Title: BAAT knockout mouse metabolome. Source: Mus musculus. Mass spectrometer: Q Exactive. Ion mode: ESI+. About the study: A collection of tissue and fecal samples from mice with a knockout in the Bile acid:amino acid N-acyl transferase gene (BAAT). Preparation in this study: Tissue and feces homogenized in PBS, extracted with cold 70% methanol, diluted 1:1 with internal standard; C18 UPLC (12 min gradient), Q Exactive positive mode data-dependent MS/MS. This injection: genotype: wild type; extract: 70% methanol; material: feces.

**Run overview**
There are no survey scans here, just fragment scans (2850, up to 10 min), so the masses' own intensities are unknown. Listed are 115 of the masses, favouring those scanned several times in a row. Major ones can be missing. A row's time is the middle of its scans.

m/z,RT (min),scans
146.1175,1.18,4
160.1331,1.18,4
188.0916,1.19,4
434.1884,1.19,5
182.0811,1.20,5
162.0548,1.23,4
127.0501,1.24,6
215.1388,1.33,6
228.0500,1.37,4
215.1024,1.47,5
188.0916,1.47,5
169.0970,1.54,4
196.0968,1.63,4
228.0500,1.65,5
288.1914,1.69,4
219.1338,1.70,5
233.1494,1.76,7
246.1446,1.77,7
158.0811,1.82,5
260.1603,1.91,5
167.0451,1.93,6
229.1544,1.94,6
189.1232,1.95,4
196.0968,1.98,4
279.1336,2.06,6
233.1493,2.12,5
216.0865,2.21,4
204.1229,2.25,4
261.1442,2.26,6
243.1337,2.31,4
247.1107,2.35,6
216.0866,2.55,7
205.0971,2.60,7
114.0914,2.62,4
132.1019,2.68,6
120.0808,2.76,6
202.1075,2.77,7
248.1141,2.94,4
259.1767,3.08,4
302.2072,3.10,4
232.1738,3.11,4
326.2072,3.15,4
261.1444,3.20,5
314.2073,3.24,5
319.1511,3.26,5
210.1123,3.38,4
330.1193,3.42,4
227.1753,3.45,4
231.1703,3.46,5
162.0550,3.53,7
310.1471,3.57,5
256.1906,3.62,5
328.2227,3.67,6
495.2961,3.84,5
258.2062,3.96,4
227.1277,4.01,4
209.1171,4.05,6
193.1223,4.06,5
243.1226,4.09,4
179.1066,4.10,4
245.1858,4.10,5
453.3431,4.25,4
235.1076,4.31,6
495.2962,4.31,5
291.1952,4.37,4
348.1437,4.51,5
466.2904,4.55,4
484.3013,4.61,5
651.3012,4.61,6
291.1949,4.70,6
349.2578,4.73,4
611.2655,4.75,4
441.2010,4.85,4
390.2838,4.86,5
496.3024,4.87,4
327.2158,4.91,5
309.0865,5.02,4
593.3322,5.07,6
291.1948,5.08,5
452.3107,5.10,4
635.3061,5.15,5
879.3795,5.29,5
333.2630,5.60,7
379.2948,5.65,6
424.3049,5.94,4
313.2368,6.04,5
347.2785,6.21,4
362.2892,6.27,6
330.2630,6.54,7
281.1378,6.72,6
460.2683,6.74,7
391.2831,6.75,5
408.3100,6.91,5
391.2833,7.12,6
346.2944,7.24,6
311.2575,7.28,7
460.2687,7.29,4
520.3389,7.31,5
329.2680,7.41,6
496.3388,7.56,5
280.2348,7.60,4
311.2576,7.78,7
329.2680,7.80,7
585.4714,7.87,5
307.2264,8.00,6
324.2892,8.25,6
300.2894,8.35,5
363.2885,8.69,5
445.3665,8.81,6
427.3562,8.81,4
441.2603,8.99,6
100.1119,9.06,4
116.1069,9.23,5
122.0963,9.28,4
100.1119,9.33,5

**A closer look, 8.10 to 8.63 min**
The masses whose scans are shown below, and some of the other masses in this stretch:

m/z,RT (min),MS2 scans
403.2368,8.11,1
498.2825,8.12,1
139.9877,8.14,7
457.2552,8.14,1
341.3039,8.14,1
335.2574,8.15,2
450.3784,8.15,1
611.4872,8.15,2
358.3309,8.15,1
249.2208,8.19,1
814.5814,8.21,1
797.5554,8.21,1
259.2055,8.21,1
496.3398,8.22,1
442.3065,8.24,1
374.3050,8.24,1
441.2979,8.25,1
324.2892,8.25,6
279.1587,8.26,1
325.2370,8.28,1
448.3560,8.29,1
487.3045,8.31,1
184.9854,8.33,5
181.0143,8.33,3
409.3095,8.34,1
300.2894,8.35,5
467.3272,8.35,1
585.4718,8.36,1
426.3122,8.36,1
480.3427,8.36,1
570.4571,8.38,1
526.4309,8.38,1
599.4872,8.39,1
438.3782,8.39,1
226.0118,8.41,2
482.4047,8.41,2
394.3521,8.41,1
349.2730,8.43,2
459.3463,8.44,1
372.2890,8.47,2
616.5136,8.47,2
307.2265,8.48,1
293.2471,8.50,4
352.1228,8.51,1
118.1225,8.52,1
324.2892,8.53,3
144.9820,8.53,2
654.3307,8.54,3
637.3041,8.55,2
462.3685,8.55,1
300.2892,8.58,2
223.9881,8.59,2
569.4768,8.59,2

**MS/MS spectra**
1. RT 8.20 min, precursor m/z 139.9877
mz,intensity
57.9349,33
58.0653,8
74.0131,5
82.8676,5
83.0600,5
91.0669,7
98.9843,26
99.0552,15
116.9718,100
Likely inorganic or metal-containing ion. This scan alone may not settle the call.

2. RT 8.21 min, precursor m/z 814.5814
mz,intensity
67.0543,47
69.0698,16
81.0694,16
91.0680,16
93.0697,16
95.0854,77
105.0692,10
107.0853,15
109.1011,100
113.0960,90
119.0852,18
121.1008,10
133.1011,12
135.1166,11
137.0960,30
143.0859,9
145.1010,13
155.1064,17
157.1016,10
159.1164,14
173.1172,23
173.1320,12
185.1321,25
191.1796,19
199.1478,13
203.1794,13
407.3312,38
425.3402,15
By mass alone: 137.0960 C9H13O+, 113.0960 C7H13O+, 109.1011 C8H13+, 95.0854 C7H11+, 67.0543 C5H7+. No formula scored well. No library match.

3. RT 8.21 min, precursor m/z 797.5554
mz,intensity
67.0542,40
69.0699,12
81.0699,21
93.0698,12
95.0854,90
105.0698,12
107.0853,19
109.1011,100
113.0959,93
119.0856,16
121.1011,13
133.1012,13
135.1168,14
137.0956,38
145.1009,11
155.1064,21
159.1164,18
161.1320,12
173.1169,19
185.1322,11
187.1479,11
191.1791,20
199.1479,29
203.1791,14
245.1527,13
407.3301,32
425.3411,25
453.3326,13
By mass alone: 137.0956 C9H13O+, 113.0959 C7H13O+, 109.1011 C8H13+, 95.0854 C7H11+, 67.0542 C5H7+. No formula scored well. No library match.

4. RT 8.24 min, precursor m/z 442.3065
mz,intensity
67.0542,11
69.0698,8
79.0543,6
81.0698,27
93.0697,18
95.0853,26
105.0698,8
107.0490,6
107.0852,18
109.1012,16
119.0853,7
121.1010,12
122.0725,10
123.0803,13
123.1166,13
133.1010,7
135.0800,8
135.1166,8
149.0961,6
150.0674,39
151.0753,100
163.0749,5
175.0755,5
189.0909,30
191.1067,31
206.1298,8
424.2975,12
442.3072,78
By mass alone: 151.0753 C9H11O2+, 107.0852 C8H11+, 95.0853 C7H11+, 93.0697 C7H9+, 81.0698 C6H9+. Tentative formulas, best first: C24H45NO4P+, score 0.38; C26H40N3O3+, score 0.23. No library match.

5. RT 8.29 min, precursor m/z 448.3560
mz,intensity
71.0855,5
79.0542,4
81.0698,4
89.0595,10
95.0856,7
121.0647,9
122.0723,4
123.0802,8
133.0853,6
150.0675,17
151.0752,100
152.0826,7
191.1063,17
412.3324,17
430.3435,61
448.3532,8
By mass alone: 123.0802 C8H11O+, 121.0647 C8H9O+, 95.0856 C7H11+, 89.0595 C4H9O2+, 71.0855 C5H11+. No formula scored well. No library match.

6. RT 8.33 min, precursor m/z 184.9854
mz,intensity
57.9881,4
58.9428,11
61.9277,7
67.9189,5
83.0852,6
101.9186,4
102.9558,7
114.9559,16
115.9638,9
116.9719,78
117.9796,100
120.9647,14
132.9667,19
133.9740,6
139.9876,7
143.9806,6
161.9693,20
Likely inorganic or metal-containing ion.

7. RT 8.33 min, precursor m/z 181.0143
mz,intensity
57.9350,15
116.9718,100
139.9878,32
Likely inorganic or metal-containing ion.

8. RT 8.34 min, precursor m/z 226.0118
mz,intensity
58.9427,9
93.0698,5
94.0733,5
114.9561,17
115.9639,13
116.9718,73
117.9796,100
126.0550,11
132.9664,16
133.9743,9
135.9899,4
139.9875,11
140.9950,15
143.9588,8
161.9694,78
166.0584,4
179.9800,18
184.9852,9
Likely inorganic or metal-containing ion.

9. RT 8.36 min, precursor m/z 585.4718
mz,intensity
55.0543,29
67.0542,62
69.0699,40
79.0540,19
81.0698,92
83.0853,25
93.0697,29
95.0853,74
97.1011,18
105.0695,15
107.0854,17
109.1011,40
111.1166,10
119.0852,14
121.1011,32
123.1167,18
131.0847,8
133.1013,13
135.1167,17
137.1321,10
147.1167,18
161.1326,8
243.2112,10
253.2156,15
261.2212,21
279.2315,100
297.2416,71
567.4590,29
Fragment formulas: 279.2315 C18H31O2+, 81.0698 C6H9+. Best ion formula, uncertain: C34H65O7+.

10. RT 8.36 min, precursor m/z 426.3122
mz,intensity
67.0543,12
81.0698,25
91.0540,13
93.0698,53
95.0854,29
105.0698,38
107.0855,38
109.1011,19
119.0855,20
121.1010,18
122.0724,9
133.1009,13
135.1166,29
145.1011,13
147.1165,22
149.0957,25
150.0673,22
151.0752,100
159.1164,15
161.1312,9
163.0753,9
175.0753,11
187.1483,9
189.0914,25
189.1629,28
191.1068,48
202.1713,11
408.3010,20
Neutral losses: H2O to 408.3010. By mass alone: 135.1166 C10H15+, 107.0855 C8H11+, 105.0698 C8H9+, 95.0854 C7H11+, 93.0698 C7H9+. Tentative formulas, best first: C26H40N3O2+, score 0.47. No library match.

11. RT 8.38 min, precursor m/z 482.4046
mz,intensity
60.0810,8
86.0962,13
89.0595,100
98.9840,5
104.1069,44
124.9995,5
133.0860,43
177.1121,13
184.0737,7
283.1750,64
Best ion formula, uncertain: C25H56NO7+.

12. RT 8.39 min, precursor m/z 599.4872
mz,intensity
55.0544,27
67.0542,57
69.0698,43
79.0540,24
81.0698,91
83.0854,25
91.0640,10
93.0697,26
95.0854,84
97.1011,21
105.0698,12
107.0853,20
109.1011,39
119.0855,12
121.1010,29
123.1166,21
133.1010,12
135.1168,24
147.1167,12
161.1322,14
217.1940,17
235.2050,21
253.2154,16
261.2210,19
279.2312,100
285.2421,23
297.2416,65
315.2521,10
Peaks explained: 279.2312 C18H31O2+, 95.0854 C7H11+, 81.0698 C6H9+. Best ion formula, uncertain: C35H67O7+.

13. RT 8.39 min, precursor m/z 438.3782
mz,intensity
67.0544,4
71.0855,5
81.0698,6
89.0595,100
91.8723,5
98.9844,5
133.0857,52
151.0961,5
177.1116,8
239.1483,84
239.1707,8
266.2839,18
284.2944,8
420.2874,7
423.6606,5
Fragment formulas: 239.1483 C10H23O6+, 151.0961 C6H15O4+, 81.0698 C6H9+. C23H52NO6+; most likely C23H48O6 as [M+NH4]+. No structure assigned. Class: Organooxygen compounds.
Possible structures for C23H48O6 [M+NH4]+ (probability): 0.13 2-[2-[2-[2-(2-tridecoxyethoxy)ethoxy]ethoxy]ethoxy]ethanol, CCCCCCCCCCCCCOCCOCCOCCOCCOCCO; 0.08 CCCCCCCCCCCC(C)OCCOCCOCCOCCOCCO (in silico); 0.03 CCCCCCCC(CCCCC)OCCOCCOCCOCCOCCO; 0.76 other

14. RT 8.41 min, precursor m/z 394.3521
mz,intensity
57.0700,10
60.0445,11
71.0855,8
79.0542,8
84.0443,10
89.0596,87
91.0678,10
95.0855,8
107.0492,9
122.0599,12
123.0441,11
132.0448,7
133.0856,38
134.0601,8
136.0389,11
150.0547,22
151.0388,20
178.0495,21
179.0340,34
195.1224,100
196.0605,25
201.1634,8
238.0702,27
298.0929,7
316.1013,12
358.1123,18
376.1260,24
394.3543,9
Assigned ions: 195.1224 C8H19O5+, 107.0492 C7H7O+, 71.0855 C5H11+, 57.0700 C4H9+. Best ion formula, uncertain: C21H48NO5+.
Possible structures for C21H44O5 [M+NH4]+ (probability): 0.34 2-[2-[2-(2-tridecoxyethoxy)ethoxy]ethoxy]ethanol, CCCCCCCCCCCCCOCCOCCOCCOCCO; 0.66 other

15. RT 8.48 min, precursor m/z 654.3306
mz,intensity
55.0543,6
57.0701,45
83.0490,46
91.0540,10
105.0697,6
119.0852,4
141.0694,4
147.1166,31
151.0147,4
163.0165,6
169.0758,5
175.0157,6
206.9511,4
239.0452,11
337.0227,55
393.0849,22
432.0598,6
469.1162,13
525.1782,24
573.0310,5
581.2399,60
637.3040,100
Neutral losses: NH3 to 637.3040. Assigned ions: 637.3040 C33H51O8P2+, 581.2399 C29H43O8P2+. [M+NH4]+ of C33H50O8P2; best candidate, uncertain: CC(C)(C)c1ccc(OP2(=O)OCC3(CO2)COP(=O)(Oc2ccc(C(C)(C)C)cc2C(C)(C)C)OC3)c(C(C)(C)C)c1.
Possible structures for C33H50O8P2 [M+NH4]+ (probability): 0.51 CC(C)(C)c1ccc(OP2(=O)OCC3(CO2)COP(=O)(Oc2ccc(C(C)(C)C)cc2C(C)(C)C)OC3)c(C(C)(C)C)c1; 0.49 other

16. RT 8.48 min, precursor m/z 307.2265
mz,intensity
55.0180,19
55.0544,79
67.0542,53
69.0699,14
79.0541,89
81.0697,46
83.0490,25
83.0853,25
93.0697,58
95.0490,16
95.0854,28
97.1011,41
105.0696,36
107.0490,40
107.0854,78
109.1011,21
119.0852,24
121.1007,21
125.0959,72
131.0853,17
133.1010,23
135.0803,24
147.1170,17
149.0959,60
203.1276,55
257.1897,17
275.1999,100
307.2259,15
Neutral losses: CH4O to 275.1999. Assigned ions: 275.1999 C18H27O2+, 149.0959 C10H13O+, 125.0959 C8H13O+, 107.0854 C8H11+, 79.0541 C6H7+, 55.0544 C4H7+. A weak lead: FA 18:4;O methyl ester, C19H30O3, [M+H]+.

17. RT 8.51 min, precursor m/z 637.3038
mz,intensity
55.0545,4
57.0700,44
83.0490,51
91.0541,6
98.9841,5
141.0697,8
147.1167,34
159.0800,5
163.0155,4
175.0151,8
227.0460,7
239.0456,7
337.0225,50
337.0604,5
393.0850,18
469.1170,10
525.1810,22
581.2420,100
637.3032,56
Elutes with scan 15, and the two masses fit one molecule, C33H50O8P2, as [M+NH4]+ there and [M+H]+ here. So this ion is probably C33H51O8P2+.
Possible structures for C33H50O8P2 [M+H]+ (probability): 0.49 CC(C)(C)c1ccc(OP2(=O)OCC3(CO2)COP(=O)(Oc2ccc(C(C)(C)C)cc2C(C)(C)C)OC3)c(C(C)(C)C)c1; 0.51 other

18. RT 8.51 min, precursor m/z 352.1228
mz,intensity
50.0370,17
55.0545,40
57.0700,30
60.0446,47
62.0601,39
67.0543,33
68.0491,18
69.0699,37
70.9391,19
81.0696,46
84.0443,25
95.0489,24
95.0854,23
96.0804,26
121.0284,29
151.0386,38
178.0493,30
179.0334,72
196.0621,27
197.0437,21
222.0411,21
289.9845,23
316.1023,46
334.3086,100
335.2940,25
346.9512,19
Neutral losses: 2 H2O to 316.1023. Assigned product ions: 316.1023 C13H18NO8+, 179.0334 C9H7O4+, 60.0446 C2H6NO+. C13H22NO10+; most likely C13H21NO10 as [M+H]+. No structure assigned. Class: Organooxygen compounds.

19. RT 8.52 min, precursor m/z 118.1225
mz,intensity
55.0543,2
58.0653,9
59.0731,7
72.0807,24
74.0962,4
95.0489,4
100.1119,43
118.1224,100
Neutral losses: H2O to 100.1119, C2H6O to 72.0807. Peaks explained: 100.1119 C6H14N+, 74.0962 C4H12N+, 72.0807 C4H10N+, 58.0653 C3H8N+. [M+H]+ of C6H15NO; best candidate, uncertain: N,N-Diethylethanolamine, CCN(CC)CCO. Class: Organonitrogen compounds.
Possible structures for C6H15NO [M+H]+ (probability): 0.60 N,N-Diethylethanolamine, CCN(CC)CCO; 0.40 other

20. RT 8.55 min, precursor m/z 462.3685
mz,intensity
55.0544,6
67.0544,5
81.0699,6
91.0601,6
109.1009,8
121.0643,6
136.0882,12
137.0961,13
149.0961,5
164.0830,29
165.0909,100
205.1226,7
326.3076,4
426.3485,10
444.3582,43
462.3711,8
Neutral losses: H2O to 444.3582, 2 H2O to 426.3485. Tentative formulas, best first: C27H48N3O3+, score 0.84; C25H53NO4P+, score 0.15. If right, neutral C27H47N3O3, [M+H]+. Assuming C27H48N3O3+: peaks explained: 444.3582 C27H46N3O2+, 426.3485 C27H44N3O+, 165.0909 C10H13O2+, 137.0961 C9H13O+. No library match.

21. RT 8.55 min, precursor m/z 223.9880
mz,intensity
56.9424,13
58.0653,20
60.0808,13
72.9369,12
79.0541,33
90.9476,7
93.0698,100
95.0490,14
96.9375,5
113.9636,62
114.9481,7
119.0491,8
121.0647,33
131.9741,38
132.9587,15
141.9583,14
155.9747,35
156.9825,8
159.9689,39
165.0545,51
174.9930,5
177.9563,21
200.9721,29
Likely inorganic or metal-containing ion.

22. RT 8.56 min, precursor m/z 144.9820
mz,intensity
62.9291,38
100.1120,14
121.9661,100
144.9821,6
Likely inorganic or metal-containing ion.

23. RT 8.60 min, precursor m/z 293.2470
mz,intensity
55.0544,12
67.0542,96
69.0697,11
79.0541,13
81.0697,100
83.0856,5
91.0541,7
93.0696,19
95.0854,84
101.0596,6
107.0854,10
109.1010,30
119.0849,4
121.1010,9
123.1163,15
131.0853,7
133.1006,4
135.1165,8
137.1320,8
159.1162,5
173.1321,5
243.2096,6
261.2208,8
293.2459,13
Fragment formulas: 95.0854 C7H11+, 81.0697 C6H9+, 67.0542 C5H7+. A weak lead: FA 18:3 methyl ester, C19H32O2, [M+H]+.

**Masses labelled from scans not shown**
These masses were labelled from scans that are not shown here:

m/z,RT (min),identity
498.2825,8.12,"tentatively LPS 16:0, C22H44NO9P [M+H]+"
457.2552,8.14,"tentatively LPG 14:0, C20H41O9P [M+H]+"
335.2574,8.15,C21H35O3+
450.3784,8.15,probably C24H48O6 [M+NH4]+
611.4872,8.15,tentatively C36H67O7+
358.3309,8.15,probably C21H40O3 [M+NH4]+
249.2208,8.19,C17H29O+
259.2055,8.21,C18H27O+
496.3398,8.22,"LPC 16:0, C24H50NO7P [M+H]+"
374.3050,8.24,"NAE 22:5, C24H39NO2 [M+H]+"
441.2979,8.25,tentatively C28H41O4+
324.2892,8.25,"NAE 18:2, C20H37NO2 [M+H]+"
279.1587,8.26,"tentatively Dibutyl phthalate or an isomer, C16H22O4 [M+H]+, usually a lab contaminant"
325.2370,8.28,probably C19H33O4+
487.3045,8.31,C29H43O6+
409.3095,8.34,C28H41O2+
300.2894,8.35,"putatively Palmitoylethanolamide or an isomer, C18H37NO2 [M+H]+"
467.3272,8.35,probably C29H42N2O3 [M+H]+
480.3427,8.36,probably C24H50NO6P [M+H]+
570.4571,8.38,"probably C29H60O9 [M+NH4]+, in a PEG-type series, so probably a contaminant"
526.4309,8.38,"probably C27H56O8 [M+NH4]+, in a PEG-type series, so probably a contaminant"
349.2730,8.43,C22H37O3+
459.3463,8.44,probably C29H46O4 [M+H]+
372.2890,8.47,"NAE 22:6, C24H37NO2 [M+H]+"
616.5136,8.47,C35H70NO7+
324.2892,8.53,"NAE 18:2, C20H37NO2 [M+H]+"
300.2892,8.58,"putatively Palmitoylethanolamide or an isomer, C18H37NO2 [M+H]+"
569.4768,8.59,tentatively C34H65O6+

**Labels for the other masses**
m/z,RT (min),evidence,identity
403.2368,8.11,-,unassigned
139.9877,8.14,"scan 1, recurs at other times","probably an inorganic or metal-containing ion (perhaps background, or a peak's tail)"
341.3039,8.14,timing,probably [M+H]+ of the molecule that gives 358.3309 (C21H40O3)
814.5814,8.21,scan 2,unassigned
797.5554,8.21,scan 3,unassigned
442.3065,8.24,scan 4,unassigned
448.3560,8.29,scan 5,unassigned
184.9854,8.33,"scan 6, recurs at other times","probably an inorganic or metal-containing ion (perhaps background, or a peak's tail)"
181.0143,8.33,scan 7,probably an inorganic or metal-containing ion
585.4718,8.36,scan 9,tentatively C34H65O7+
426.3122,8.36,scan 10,unassigned
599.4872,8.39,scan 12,tentatively C35H67O7+
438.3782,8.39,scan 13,"probably C23H48O6 [M+NH4]+, in a PEG-type series, so probably a contaminant"
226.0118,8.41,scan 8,probably an inorganic or metal-containing ion
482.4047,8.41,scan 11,"tentatively C25H56NO7+, in a PEG-type series, so probably a contaminant"
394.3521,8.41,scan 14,"tentatively C21H48NO5+, in a PEG-type series, so probably a contaminant"
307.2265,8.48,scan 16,"tentatively FA 18:4;O methyl ester, C19H30O3 [M+H]+"
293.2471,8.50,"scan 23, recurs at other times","tentatively FA 18:3 methyl ester, C19H32O2 [M+H]+ (perhaps background, or a peak's tail)"
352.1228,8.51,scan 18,probably C13H21NO10 [M+H]+
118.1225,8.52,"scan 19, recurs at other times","tentatively N,N-Diethylethanolamine, C6H15NO [M+H]+, usually a lab contaminant (perhaps background, or a peak's tail)"
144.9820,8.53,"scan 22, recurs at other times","probably an inorganic or metal-containing ion (perhaps background, or a peak's tail)"
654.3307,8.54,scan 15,"tentatively CC(C)(C)c1ccc(OP2(=O)OCC3(CO2)COP(=O)(Oc2ccc(C(C)(C)C)cc2C(C)(C)C)OC3)c(C(C)(C)C)c1, C33H50O8P2 [M+NH4]+, usually a lab contaminant"
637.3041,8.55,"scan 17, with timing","probably [M+H]+ of the molecule that gives 654.3307 (C33H50O8P2), usually a lab contaminant"
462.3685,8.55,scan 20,unassigned
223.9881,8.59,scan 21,probably an inorganic or metal-containing ion

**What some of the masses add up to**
- At 8.15 min, 2 masses probably come from one molecule, C21H40O3: 358.3309 [M+NH4]+ and 341.3039 [M+H]+.
- At 8.54 min, 2 masses probably come from one molecule, tentatively CC(C)(C)c1ccc(OP2(=O)OCC3(CO2)COP(=O)(Oc2ccc(C(C)(C)C)cc2C(C)(C)C)OC3)c(C(C)(C)C)c1 (C33H50O8P2), usually a lab contaminant: 654.3307 [M+NH4]+ and 637.3041 [M+H]+.